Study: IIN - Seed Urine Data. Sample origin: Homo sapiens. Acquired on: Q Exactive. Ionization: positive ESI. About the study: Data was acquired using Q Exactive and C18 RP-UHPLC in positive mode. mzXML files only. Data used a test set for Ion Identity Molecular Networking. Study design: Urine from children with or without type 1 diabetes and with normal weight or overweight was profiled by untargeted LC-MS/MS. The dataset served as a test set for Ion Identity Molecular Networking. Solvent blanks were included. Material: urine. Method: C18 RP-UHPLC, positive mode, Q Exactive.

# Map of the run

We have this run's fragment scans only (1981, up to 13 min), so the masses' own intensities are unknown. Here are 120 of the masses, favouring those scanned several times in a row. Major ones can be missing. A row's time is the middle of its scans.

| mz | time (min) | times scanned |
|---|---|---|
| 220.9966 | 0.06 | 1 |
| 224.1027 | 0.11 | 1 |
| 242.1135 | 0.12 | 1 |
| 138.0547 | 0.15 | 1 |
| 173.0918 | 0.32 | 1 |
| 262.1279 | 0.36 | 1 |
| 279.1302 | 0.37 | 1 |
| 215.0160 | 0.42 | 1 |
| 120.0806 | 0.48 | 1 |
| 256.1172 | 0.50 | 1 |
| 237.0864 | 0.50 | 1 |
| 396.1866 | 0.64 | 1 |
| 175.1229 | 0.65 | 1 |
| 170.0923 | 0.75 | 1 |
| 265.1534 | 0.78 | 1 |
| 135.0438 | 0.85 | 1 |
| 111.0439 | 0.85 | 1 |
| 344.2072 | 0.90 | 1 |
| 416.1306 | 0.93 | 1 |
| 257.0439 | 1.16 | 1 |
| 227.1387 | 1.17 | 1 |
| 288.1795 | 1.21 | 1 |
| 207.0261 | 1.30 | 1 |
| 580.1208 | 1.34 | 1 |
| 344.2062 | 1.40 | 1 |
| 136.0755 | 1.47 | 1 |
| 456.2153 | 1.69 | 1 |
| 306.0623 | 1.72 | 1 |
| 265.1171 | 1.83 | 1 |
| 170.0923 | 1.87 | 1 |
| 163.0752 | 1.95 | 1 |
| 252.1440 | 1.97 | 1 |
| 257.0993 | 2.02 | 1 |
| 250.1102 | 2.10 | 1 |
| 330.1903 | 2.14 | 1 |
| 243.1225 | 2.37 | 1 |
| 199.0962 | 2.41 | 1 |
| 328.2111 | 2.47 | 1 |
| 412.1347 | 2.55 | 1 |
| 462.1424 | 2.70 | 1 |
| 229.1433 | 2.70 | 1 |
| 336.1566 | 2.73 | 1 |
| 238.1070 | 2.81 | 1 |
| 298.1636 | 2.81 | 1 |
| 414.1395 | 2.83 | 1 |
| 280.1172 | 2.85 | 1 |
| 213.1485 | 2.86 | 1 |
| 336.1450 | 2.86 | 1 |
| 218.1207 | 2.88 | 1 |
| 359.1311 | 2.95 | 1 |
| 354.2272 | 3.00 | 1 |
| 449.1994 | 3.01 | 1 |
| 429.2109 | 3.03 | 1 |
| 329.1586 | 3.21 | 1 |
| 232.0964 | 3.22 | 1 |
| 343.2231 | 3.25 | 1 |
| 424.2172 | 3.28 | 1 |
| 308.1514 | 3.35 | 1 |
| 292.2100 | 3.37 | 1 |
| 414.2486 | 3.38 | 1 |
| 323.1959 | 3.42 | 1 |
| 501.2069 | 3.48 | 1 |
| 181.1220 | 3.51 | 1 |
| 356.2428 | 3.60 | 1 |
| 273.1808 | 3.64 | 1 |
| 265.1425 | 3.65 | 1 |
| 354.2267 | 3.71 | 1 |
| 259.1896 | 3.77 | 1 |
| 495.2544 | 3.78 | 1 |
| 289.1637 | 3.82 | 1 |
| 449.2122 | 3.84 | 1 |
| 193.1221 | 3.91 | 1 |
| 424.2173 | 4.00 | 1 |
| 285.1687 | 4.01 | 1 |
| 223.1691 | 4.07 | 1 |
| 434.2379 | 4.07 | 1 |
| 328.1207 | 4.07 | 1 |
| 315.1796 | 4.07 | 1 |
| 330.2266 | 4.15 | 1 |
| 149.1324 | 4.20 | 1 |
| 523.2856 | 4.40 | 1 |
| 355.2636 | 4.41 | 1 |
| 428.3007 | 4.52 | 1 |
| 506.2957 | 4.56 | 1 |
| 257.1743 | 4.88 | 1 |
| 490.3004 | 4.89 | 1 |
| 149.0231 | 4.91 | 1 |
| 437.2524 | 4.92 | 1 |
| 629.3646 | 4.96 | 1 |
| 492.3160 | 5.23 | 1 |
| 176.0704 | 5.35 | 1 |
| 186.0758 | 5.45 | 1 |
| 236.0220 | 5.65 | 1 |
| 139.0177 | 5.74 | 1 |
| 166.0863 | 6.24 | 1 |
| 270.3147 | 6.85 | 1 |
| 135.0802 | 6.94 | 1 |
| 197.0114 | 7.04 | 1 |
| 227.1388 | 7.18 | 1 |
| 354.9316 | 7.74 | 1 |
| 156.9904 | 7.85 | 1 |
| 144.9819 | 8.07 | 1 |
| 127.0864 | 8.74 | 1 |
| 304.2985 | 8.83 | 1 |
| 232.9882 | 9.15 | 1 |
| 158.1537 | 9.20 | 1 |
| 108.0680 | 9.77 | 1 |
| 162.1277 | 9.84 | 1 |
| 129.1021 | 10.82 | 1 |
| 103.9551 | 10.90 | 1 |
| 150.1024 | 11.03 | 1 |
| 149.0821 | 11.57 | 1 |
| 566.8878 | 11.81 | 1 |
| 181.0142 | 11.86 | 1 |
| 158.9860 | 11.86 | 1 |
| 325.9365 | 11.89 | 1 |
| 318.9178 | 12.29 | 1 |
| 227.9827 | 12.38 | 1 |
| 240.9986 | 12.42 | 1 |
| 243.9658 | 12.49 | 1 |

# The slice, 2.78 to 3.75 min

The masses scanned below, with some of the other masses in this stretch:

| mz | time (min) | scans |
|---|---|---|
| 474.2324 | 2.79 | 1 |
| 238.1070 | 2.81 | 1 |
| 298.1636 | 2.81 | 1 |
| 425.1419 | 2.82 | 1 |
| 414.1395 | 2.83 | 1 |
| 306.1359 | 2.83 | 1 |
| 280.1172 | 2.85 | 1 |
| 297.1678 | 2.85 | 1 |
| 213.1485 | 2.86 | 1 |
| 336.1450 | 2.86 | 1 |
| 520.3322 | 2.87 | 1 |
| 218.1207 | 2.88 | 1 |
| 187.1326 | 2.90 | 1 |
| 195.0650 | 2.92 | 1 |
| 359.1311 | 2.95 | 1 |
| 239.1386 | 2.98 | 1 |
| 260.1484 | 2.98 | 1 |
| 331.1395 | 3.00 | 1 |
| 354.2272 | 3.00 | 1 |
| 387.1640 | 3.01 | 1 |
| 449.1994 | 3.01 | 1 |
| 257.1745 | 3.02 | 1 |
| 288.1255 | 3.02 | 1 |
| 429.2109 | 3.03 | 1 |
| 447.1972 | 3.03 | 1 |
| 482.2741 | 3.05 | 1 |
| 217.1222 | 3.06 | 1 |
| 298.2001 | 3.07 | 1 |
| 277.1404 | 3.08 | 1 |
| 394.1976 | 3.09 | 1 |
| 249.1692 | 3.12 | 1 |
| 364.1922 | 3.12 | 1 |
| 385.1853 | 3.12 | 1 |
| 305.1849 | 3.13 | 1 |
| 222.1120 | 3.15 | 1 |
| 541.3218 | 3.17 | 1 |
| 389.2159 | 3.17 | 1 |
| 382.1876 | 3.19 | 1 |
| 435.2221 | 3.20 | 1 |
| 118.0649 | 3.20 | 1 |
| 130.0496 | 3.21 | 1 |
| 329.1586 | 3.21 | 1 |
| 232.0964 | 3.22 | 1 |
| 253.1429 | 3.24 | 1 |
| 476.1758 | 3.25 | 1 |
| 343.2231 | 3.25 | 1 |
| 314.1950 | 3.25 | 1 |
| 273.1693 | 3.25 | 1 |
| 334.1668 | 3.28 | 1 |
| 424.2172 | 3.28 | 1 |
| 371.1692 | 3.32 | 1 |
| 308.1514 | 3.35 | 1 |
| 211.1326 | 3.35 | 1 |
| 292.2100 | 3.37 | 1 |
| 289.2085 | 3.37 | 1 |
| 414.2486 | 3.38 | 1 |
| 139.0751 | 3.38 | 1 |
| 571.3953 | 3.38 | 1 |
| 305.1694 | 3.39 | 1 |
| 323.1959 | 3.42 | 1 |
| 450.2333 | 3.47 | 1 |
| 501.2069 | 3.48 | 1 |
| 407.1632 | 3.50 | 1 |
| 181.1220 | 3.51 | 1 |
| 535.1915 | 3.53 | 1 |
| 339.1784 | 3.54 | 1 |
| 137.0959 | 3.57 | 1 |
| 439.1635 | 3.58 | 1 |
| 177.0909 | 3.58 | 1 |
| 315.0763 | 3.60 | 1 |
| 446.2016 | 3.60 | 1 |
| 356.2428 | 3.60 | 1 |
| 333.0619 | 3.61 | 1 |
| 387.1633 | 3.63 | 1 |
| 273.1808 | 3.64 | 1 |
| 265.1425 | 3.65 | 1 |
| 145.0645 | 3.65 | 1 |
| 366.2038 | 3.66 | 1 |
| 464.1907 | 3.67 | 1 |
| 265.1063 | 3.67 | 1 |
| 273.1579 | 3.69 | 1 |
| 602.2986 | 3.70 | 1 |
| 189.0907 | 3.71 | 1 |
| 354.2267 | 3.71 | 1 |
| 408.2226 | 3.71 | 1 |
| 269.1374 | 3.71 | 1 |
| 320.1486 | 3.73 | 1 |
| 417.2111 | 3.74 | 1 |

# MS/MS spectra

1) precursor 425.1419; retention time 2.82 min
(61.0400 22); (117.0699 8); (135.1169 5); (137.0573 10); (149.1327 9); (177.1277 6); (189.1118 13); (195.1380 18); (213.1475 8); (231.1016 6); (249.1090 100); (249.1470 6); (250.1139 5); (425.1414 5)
Tentative composition C18H26NaO10+. Confidence 0.76.
Assigned peaks: 117.0699 C9H9+; 135.1169 C10H15+; 137.0573 C6H10NaO2+; 149.1327 C11H17+; 177.1277 C12H17O+; 189.1118 C9H17O4+; 195.1380 C12H19O2+; 213.1475 C12H21O3+; 231.1016 C14H15O3+; 249.1090 C12H18NaO4+; 249.1470 C13H22NaO3+; 425.1414 C18H26NaO10+ (precursor)

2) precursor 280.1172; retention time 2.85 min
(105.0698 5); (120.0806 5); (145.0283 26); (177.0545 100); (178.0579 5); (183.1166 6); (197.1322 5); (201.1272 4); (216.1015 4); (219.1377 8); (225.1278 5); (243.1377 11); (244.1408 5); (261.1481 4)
Tentative composition C14H18NO5+. Confidence 0.76.
Assigned peaks: 105.0698 C8H9+; 120.0806 C8H10N+; 145.0283 C9H5O2+; 177.0545 C10H9O3+

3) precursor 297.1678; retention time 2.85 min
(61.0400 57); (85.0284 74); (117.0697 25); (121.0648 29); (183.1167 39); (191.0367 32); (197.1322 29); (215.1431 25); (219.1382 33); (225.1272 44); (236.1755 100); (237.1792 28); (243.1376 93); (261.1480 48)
Precursor loses 2 H2O to 261.1480. Small ions: 121.0648 C8H9O+, 117.0697 C9H9+, 85.0284 C4H5O2+.

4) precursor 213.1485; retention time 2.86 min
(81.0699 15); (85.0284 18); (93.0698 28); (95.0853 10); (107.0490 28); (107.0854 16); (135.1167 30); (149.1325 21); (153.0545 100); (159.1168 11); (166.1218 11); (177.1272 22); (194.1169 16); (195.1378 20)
Tentative composition C12H21O3+. Confidence 0.87.
Assigned peaks: 81.0699 C6H9+; 85.0284 C4H5O2+; 93.0698 C7H9+; 95.0853 C7H11+; 107.0490 C7H7O+; 107.0854 C8H11+; 135.1167 C10H15+; 149.1325 C11H17+; 159.1168 C12H15+; 177.1272 C12H17O+; 195.1378 C12H19O2+

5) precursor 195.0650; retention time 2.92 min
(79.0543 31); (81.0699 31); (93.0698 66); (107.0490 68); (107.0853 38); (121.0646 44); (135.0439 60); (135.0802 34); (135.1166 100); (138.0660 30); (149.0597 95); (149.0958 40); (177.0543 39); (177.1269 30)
Precursor loses H2O to 177.0543, CH2O2 to 149.0597, C2H4O2 to 135.0439, C2H2O3 to 121.0646. Small ions: 138.0660 C6H8N3O+, 107.0853 C8H11+, 107.0490 C7H7O+, 93.0698 C7H9+, 81.0699 C6H9+, 79.0543 C6H7+.

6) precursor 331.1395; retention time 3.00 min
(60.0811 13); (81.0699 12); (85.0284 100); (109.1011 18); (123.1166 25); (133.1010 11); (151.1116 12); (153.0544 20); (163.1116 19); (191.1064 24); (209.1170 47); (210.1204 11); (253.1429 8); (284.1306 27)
Formula candidates: C16H19N4O4+ 0.67. Top candidate: [M+H]+ of C16H18N4O4. If C16H19N4O4+: fragments: 209.1170 C12H17O3+, 191.1064 C12H15O2+, 163.1116 C11H15O+, 153.0544 C8H9O3+, 151.1116 C10H15O+, 133.1010 C10H13+, 123.1166 C9H15+, 109.1011 C8H13+, 85.0284 C4H5O2+, 81.0699 C6H9+, 60.0811 C3H10N+.

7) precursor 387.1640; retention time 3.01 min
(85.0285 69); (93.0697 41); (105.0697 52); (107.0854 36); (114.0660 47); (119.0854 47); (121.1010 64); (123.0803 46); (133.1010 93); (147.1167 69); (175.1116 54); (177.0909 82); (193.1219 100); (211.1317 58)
Precursor loses C6H8O6 to 211.1317. Small ions: 147.1167 C11H15+, 133.1010 C10H13+, 123.0803 C8H11O+, 121.1010 C9H13+, 119.0854 C9H11+, 114.0660 C4H8N3O+, 107.0854 C8H11+, 105.0697 C8H9+, 93.0697 C7H9+, 85.0285 C4H5O2+.

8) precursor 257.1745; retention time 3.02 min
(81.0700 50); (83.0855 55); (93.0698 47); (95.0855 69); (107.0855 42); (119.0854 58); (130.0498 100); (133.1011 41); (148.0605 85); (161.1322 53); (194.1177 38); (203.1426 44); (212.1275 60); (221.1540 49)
Precursor loses 2 H2O to 221.1540, 3 H2O to 203.1426. Small ions: 107.0855 C8H11+, 95.0855 C7H11+, 93.0698 C7H9+, 83.0855 C6H11+, 81.0700 C6H9+.

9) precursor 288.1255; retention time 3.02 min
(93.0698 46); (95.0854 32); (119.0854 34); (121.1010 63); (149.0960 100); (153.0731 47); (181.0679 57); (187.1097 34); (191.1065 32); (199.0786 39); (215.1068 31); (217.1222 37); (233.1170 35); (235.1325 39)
Likely formula C13H21NO4S ([M+H]+, ion C13H22NO4S+). Confidence 0.81.
Assigned peaks: 93.0698 C7H9+; 95.0854 C7H11+; 119.0854 C9H11+; 121.1010 C9H13+; 149.0960 C10H13O+; 153.0731 C9H13S+; 181.0679 C10H13OS+; 191.1065 C12H15O2+; 199.0786 C10H15O2S+

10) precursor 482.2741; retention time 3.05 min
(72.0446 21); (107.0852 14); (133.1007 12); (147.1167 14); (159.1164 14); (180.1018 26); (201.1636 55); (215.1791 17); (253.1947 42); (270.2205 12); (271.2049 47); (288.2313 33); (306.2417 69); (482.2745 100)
Likely formula C25H39NO8 ([M+H]+, ion C25H40NO8+). Confidence 0.89.
Assigned peaks: 72.0446 C3H6NO+; 107.0852 C8H11+; 133.1007 C10H13+; 147.1167 C11H15+; 159.1164 C12H15+; 180.1018 C10H14NO2+; 201.1636 C15H21+; 215.1791 C16H23+; 253.1947 C19H25+; 270.2205 C19H28N+; 271.2049 C19H27O+; 288.2313 C19H30NO+; 306.2417 C19H32NO2+; 482.2745 C25H40NO8+ (precursor)

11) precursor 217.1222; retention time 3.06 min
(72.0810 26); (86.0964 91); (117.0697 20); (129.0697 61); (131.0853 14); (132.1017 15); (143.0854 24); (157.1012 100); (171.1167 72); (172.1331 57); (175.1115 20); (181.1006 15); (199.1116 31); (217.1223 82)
Precursor loses H2O to 199.1116, C2H2O to 175.1115, CH2O2 to 171.1167, C2H4O2 to 157.1012. Small ions: 171.1167 C13H15+, 157.1012 C12H13+, 143.0854 C11H11+, 131.0853 C10H11+, 129.0697 C10H9+, 117.0697 C9H9+, 86.0964 C5H12N+, 72.0810 C4H10N+. Often a marker: 86.0964 (leucine or isoleucine immonium); isomers are possible.

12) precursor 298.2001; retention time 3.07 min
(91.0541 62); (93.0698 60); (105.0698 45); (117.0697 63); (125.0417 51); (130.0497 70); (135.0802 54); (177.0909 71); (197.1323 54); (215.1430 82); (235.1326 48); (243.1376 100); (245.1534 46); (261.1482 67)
Small ions: 130.0497 C5H8NO3+, 105.0698 C8H9+, 93.0698 C7H9+, 91.0541 C7H7+. Often a marker: 91.0541 (benzyl or tropylium); isomers are possible.

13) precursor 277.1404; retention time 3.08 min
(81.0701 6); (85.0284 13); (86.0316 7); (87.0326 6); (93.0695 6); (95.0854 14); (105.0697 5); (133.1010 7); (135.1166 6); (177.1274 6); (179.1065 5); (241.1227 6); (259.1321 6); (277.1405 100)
Small ions: 135.1166 C10H15+, 133.1010 C10H13+, 105.0697 C8H9+, 95.0854 C7H11+, 93.0695 C7H9+, 85.0284 C4H5O2+, 81.0701 C6H9+.

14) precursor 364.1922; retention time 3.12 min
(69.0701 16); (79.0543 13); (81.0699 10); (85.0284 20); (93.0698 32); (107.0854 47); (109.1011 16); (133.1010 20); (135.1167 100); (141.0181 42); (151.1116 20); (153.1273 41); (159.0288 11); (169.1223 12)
Small ions: 169.1223 C10H17O2+, 153.1273 C10H17O+, 135.1167 C10H15+, 133.1010 C10H13+, 109.1011 C8H13+, 107.0854 C8H11+, 93.0698 C7H9+, 85.0284 C4H5O2+, 81.0699 C6H9+, 79.0543 C6H7+, 69.0701 C5H9+.

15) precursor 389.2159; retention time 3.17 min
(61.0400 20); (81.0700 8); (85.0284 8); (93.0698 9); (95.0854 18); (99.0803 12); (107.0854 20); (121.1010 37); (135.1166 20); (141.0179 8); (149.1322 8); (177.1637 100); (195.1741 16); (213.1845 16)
Likely formula C19H32O8 ([M+H]+, ion C19H33O8+). Confidence 0.85.
Assigned peaks: 81.0700 C6H9+; 85.0284 C4H5O2+; 93.0698 C7H9+; 95.0854 C7H11+; 99.0803 C6H11O+; 107.0854 C8H11+; 121.1010 C9H13+; 135.1166 C10H15+; 141.0179 C6H5O4+; 149.1322 C11H17+; 177.1637 C13H21+; 195.1741 C13H23O+; 213.1845 C13H25O2+

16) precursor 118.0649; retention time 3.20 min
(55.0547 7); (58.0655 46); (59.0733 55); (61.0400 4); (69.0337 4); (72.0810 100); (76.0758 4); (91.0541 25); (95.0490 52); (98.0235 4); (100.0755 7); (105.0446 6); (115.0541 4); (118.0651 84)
Tentative composition C8H8N+.

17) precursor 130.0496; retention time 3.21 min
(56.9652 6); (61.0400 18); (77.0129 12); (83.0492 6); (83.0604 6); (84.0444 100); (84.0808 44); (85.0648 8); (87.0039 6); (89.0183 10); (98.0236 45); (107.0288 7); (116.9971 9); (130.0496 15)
Likely formula C5H7NO3 ([M+H]+, ion C5H8NO3+). Confidence 0.84.
Assigned peaks: 84.0444 C4H6NO+; 98.0236 C4H4NO2+; 130.0496 C5H8NO3+ (precursor)

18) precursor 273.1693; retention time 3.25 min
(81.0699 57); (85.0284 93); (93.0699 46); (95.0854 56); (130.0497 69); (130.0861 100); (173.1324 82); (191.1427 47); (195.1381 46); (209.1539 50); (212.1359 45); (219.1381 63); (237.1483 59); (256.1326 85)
Precursor loses 2 H2O to 237.1483, 3 H2O to 219.1381, CH2O2 + H2O to 209.1539. Small ions: 95.0854 C7H11+, 93.0699 C7H9+, 85.0284 C4H5O2+, 81.0699 C6H9+.

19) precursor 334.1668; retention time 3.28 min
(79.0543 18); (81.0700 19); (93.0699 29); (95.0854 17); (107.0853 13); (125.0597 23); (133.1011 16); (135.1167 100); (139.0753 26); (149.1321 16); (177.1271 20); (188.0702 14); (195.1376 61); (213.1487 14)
Tentative composition C15H28NO5S+. Confidence 0.63.
Assigned peaks: 79.0543 C6H7+; 81.0700 C6H9+; 93.0699 C7H9+; 95.0854 C7H11+; 107.0853 C8H11+; 125.0597 C7H9O2+; 133.1011 C10H13+; 135.1167 C10H15+; 139.0753 C8H11O2+; 149.1321 C11H17+; 177.1271 C12H17O+; 195.1376 C12H19O2+; 213.1487 C12H21O3+

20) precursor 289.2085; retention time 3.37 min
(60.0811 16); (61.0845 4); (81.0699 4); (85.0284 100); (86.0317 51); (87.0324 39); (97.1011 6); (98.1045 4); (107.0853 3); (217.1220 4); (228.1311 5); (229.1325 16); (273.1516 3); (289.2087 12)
Small ions: 85.0284 C4H5O2+, 60.0811 C3H10N+. Often a marker: 85.0284 (the acylcarnitine marker); isomers are possible.

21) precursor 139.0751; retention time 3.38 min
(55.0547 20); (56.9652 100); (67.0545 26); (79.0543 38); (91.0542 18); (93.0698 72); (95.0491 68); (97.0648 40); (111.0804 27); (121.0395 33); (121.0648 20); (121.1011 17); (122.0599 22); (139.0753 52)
Composition C8H11O2+; not identified further. Possibly formed in the source. Confidence 1.00.
Assigned peaks: 55.0547 C4H7+; 67.0545 C5H7+; 79.0543 C6H7+; 91.0542 C7H7+; 93.0698 C7H9+; 95.0491 C6H7O+; 97.0648 C6H9O+; 111.0804 C7H11O+; 121.0648 C8H9O+; 139.0753 C8H11O2+ (precursor)

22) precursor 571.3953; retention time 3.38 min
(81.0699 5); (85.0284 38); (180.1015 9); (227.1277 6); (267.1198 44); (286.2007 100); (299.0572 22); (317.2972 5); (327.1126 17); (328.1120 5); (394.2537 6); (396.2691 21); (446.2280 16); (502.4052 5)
Composition C30H55N2O8+; not identified further. A better scan would help confirm this. Confidence 0.96.
Assigned peaks: 81.0699 C6H9+; 85.0284 C4H5O2+; 180.1015 C10H14NO2+; 227.1277 C12H19O4+; 267.1198 C9H19N2O7+; 286.2007 C15H28NO4+

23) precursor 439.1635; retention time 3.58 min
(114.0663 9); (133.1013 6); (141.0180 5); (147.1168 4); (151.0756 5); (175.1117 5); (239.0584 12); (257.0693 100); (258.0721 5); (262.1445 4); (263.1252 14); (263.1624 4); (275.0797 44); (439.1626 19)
Small ions: 133.1013 C10H13+. Formula candidates: C19H27N4O6S+ 0.17.

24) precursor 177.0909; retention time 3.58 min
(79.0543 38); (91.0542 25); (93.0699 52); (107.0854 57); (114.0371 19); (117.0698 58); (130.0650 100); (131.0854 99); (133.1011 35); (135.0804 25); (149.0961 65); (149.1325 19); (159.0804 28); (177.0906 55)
Composition C11H13O2+; not identified further. Confidence 1.00.
Assigned peaks: 79.0543 C6H7+; 91.0542 C7H7+; 93.0699 C7H9+; 107.0854 C8H11+; 117.0698 C9H9+; 131.0854 C10H11+; 133.1011 C10H13+; 135.0804 C9H11O+; 149.0961 C10H13O+; 159.0804 C11H11O+; 177.0906 C11H13O2+ (precursor)

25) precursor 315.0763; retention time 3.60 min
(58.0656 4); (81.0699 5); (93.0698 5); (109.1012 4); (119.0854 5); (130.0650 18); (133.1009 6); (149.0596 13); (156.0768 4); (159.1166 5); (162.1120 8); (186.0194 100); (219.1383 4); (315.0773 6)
Small ions: 133.1009 C10H13+, 130.0650 C9H8N+, 81.0699 C6H9+. Often a marker: 130.0650 (indole methylene); isomers are possible.

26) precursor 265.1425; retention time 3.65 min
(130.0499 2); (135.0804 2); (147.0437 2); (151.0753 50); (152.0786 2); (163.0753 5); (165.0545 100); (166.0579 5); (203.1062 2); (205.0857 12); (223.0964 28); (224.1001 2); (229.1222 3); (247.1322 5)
Composition C15H21O4+; not identified further. Confidence 1.00.
Assigned peaks: 151.0753 C9H11O2+; 163.0753 C10H11O2+; 165.0545 C9H9O3+; 205.0857 C12H13O3+; 223.0964 C12H15O4+; 247.1322 C15H19O3+

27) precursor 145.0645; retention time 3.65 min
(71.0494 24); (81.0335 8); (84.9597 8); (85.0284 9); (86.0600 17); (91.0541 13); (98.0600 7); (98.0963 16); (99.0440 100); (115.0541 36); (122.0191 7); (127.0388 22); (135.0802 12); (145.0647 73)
Tentative composition C10H9O+.

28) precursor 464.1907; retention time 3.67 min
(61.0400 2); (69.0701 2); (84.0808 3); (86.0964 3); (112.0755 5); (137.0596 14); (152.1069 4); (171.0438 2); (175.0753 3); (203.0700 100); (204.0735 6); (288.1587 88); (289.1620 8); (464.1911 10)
Likely formula C23H29NO9 ([M+H]+, ion C23H30NO9+). Confidence 0.99. Class: Organooxygen compounds.
Assigned peaks: 112.0755 C6H10NO+; 137.0596 C8H9O2+; 152.1069 C9H14NO+; 203.0700 C12H11O3+; 288.1587 C17H22NO3+; 464.1911 C23H30NO9+ (precursor)
Ranked candidates for C23H29NO9 [M+H]+: COc1cc(C=CC=CC(=O)N2CCCCC2)ccc1OC1OC(C(=O)O)C(O)C(O)C1O (in silico) (0.21); COc1ccc(C=CC=CC(=O)N2CCCCC2)cc1OC1OC(C(=O)O)C(O)C(O)C1O (in silico) (0.03); none of these (0.76)

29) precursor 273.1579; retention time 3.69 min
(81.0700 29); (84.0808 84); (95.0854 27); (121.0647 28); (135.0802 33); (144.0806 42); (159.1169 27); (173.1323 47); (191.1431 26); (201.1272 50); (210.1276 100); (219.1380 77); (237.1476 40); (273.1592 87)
Tentative composition C16H21N2O2+. A better scan would help confirm this. Confidence 0.56.
Assigned peaks: 81.0700 C6H9+; 84.0808 C5H10N+; 95.0854 C7H11+; 121.0647 C8H9O+; 135.0802 C9H11O+; 144.0806 C10H10N+; 159.1169 C12H15+; 173.1323 C13H17+; 191.1431 C13H19O+; 201.1272 C14H17O+; 210.1276 C15H16N+; 219.1380 C14H19O2+; 273.1592 C16H21N2O2+ (precursor)

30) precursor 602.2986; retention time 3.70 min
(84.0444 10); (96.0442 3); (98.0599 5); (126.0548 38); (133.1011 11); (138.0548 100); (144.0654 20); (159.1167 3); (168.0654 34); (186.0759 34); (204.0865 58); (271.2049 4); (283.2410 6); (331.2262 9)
Tentative composition C29H48NO10S+. Confidence 0.61.
Assigned peaks: 84.0444 C4H6NO+; 98.0599 C5H8NO+; 126.0548 C6H8NO2+; 133.1011 C10H13+; 138.0548 C7H8NO2+; 144.0654 C6H10NO3+; 168.0654 C8H10NO3+; 186.0759 C8H12NO4+; 204.0865 C8H14NO5+; 271.2049 C19H27O+; 283.2410 C21H31+; 331.2262 C21H31O3+

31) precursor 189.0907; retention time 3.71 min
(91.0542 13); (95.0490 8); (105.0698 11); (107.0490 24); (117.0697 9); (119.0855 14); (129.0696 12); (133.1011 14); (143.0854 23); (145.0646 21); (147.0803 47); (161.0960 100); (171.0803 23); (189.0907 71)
Composition C12H13O2+; not identified further. Possibly formed in the source. Confidence 1.00.
Assigned peaks: 91.0542 C7H7+; 95.0490 C6H7O+; 105.0698 C8H9+; 107.0490 C7H7O+; 117.0697 C9H9+; 119.0855 C9H11+; 129.0696 C10H9+; 133.1011 C10H13+; 143.0854 C11H11+; 145.0646 C10H9O+; 147.0803 C10H11O+; 161.0960 C11H13O+; 171.0803 C12H11O+; 189.0907 C12H13O2+ (precursor)

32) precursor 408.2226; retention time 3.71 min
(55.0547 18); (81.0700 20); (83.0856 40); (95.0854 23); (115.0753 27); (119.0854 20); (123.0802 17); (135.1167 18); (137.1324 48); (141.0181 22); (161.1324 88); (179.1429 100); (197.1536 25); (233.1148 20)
Likely formula C18H30O9 ([M+NH4]+, ion C18H34NO9+). Confidence 0.95.
Assigned peaks: 55.0547 C4H7+; 81.0700 C6H9+; 83.0856 C6H11+; 95.0854 C7H11+; 115.0753 C6H11O2+; 119.0854 C9H11+; 123.0802 C8H11O+; 135.1167 C10H15+; 137.1324 C10H17+; 141.0181 C6H5O4+; 161.1324 C12H17+; 179.1429 C12H19O+; 197.1536 C12H21O2+

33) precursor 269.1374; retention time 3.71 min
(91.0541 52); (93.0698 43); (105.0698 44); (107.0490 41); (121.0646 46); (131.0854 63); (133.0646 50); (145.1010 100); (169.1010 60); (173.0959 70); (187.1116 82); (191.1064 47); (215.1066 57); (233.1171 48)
Composition C14H21O5+; not identified further. Confidence 1.00.
Assigned peaks: 91.0541 C7H7+; 93.0698 C7H9+; 105.0698 C8H9+; 107.0490 C7H7O+; 121.0646 C8H9O+; 131.0854 C10H11+; 133.0646 C9H9O+; 145.1010 C11H13+; 169.1010 C13H13+; 173.0959 C12H13O+; 187.1116 C13H15O+; 191.1064 C12H15O2+; 215.1066 C14H15O2+; 233.1171 C14H17O3+

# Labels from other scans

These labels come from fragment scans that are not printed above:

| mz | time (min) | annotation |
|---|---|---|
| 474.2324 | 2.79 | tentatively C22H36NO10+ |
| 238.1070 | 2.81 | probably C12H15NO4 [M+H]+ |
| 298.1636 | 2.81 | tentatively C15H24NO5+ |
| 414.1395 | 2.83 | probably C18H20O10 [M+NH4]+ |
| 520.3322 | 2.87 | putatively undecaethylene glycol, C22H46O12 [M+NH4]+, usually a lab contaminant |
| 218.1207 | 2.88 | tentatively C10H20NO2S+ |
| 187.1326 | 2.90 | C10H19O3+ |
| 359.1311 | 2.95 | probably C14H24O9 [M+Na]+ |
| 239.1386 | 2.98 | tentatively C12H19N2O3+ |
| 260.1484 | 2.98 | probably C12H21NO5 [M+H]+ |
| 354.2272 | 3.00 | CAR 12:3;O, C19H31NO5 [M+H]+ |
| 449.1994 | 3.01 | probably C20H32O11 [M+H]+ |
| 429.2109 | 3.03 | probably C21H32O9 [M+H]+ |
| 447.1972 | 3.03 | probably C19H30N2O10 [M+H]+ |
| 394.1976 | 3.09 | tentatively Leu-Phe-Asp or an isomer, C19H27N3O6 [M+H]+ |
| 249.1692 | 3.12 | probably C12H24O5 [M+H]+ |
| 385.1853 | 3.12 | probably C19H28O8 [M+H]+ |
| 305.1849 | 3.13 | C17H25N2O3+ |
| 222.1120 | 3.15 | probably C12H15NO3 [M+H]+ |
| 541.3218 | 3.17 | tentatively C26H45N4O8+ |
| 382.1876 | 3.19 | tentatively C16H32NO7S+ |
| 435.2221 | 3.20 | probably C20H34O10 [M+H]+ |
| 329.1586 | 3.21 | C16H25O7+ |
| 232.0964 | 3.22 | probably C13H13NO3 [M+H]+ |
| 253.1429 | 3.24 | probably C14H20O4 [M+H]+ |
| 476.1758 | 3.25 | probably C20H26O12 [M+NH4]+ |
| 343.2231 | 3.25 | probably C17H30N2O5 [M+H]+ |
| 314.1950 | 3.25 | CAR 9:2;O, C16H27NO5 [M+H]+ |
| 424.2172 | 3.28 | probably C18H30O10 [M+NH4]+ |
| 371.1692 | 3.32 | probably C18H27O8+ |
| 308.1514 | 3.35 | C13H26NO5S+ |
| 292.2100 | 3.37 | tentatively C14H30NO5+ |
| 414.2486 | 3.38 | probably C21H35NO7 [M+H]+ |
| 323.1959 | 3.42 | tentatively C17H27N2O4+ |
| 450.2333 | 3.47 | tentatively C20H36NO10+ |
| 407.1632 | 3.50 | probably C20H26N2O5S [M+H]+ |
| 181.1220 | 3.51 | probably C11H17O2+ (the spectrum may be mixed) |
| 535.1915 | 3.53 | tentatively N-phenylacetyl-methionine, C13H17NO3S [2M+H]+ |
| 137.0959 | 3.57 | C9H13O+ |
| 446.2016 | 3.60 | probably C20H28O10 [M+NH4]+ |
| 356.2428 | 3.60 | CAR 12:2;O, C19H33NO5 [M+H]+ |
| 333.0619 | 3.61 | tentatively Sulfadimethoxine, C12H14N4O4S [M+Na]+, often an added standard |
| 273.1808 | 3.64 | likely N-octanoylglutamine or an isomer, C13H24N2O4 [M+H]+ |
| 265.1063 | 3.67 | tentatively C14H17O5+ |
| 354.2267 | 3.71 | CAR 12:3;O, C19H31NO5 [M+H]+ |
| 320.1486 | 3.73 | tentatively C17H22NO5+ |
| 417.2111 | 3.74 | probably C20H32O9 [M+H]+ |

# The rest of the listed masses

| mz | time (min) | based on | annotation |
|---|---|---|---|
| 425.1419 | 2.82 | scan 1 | tentatively C18H26NaO10+ |
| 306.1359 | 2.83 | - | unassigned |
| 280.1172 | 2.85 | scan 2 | tentatively C14H18NO5+ |
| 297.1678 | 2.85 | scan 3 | unassigned |
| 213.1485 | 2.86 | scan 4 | tentatively C12H21O3+ |
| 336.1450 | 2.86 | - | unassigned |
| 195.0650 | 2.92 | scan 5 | unassigned |
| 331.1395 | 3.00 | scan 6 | unassigned |
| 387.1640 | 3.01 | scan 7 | unassigned |
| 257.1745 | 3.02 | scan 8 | unassigned |
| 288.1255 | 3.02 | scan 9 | probably C13H21NO4S [M+H]+ |
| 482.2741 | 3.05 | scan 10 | probably C25H39NO8 [M+H]+ |
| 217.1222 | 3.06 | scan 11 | unassigned |
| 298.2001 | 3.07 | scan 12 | unassigned |
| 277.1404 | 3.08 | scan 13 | unassigned |
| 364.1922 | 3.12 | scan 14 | unassigned |
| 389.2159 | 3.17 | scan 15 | probably C19H32O8 [M+H]+ |
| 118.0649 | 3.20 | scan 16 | tentatively C8H8N+ |
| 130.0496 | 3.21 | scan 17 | probably C5H7NO3 [M+H]+ |
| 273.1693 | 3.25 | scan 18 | unassigned |
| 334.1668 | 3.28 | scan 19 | tentatively C15H28NO5S+ |
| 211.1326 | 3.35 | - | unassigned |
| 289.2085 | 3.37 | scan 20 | unassigned |
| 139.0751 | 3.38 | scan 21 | C8H11O2+ |
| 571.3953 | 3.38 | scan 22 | probably C30H55N2O8+ |
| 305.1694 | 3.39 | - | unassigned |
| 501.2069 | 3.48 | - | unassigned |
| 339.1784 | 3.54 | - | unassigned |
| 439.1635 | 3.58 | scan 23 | unassigned |
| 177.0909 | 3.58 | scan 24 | C11H13O2+ |
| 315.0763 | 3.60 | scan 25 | unassigned |
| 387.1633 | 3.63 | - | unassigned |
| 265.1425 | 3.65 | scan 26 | C15H21O4+ |
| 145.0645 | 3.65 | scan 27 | tentatively C10H9O+ |
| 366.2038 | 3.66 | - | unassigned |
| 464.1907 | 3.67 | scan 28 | probably C23H29NO9 [M+H]+ |
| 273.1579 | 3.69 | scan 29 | tentatively C16H21N2O2+ |
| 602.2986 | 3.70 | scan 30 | tentatively C29H48NO10S+ |
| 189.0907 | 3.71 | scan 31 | C12H13O2+ |
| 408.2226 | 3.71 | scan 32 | probably C18H30O9 [M+NH4]+ |
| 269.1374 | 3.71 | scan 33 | C14H21O5+ |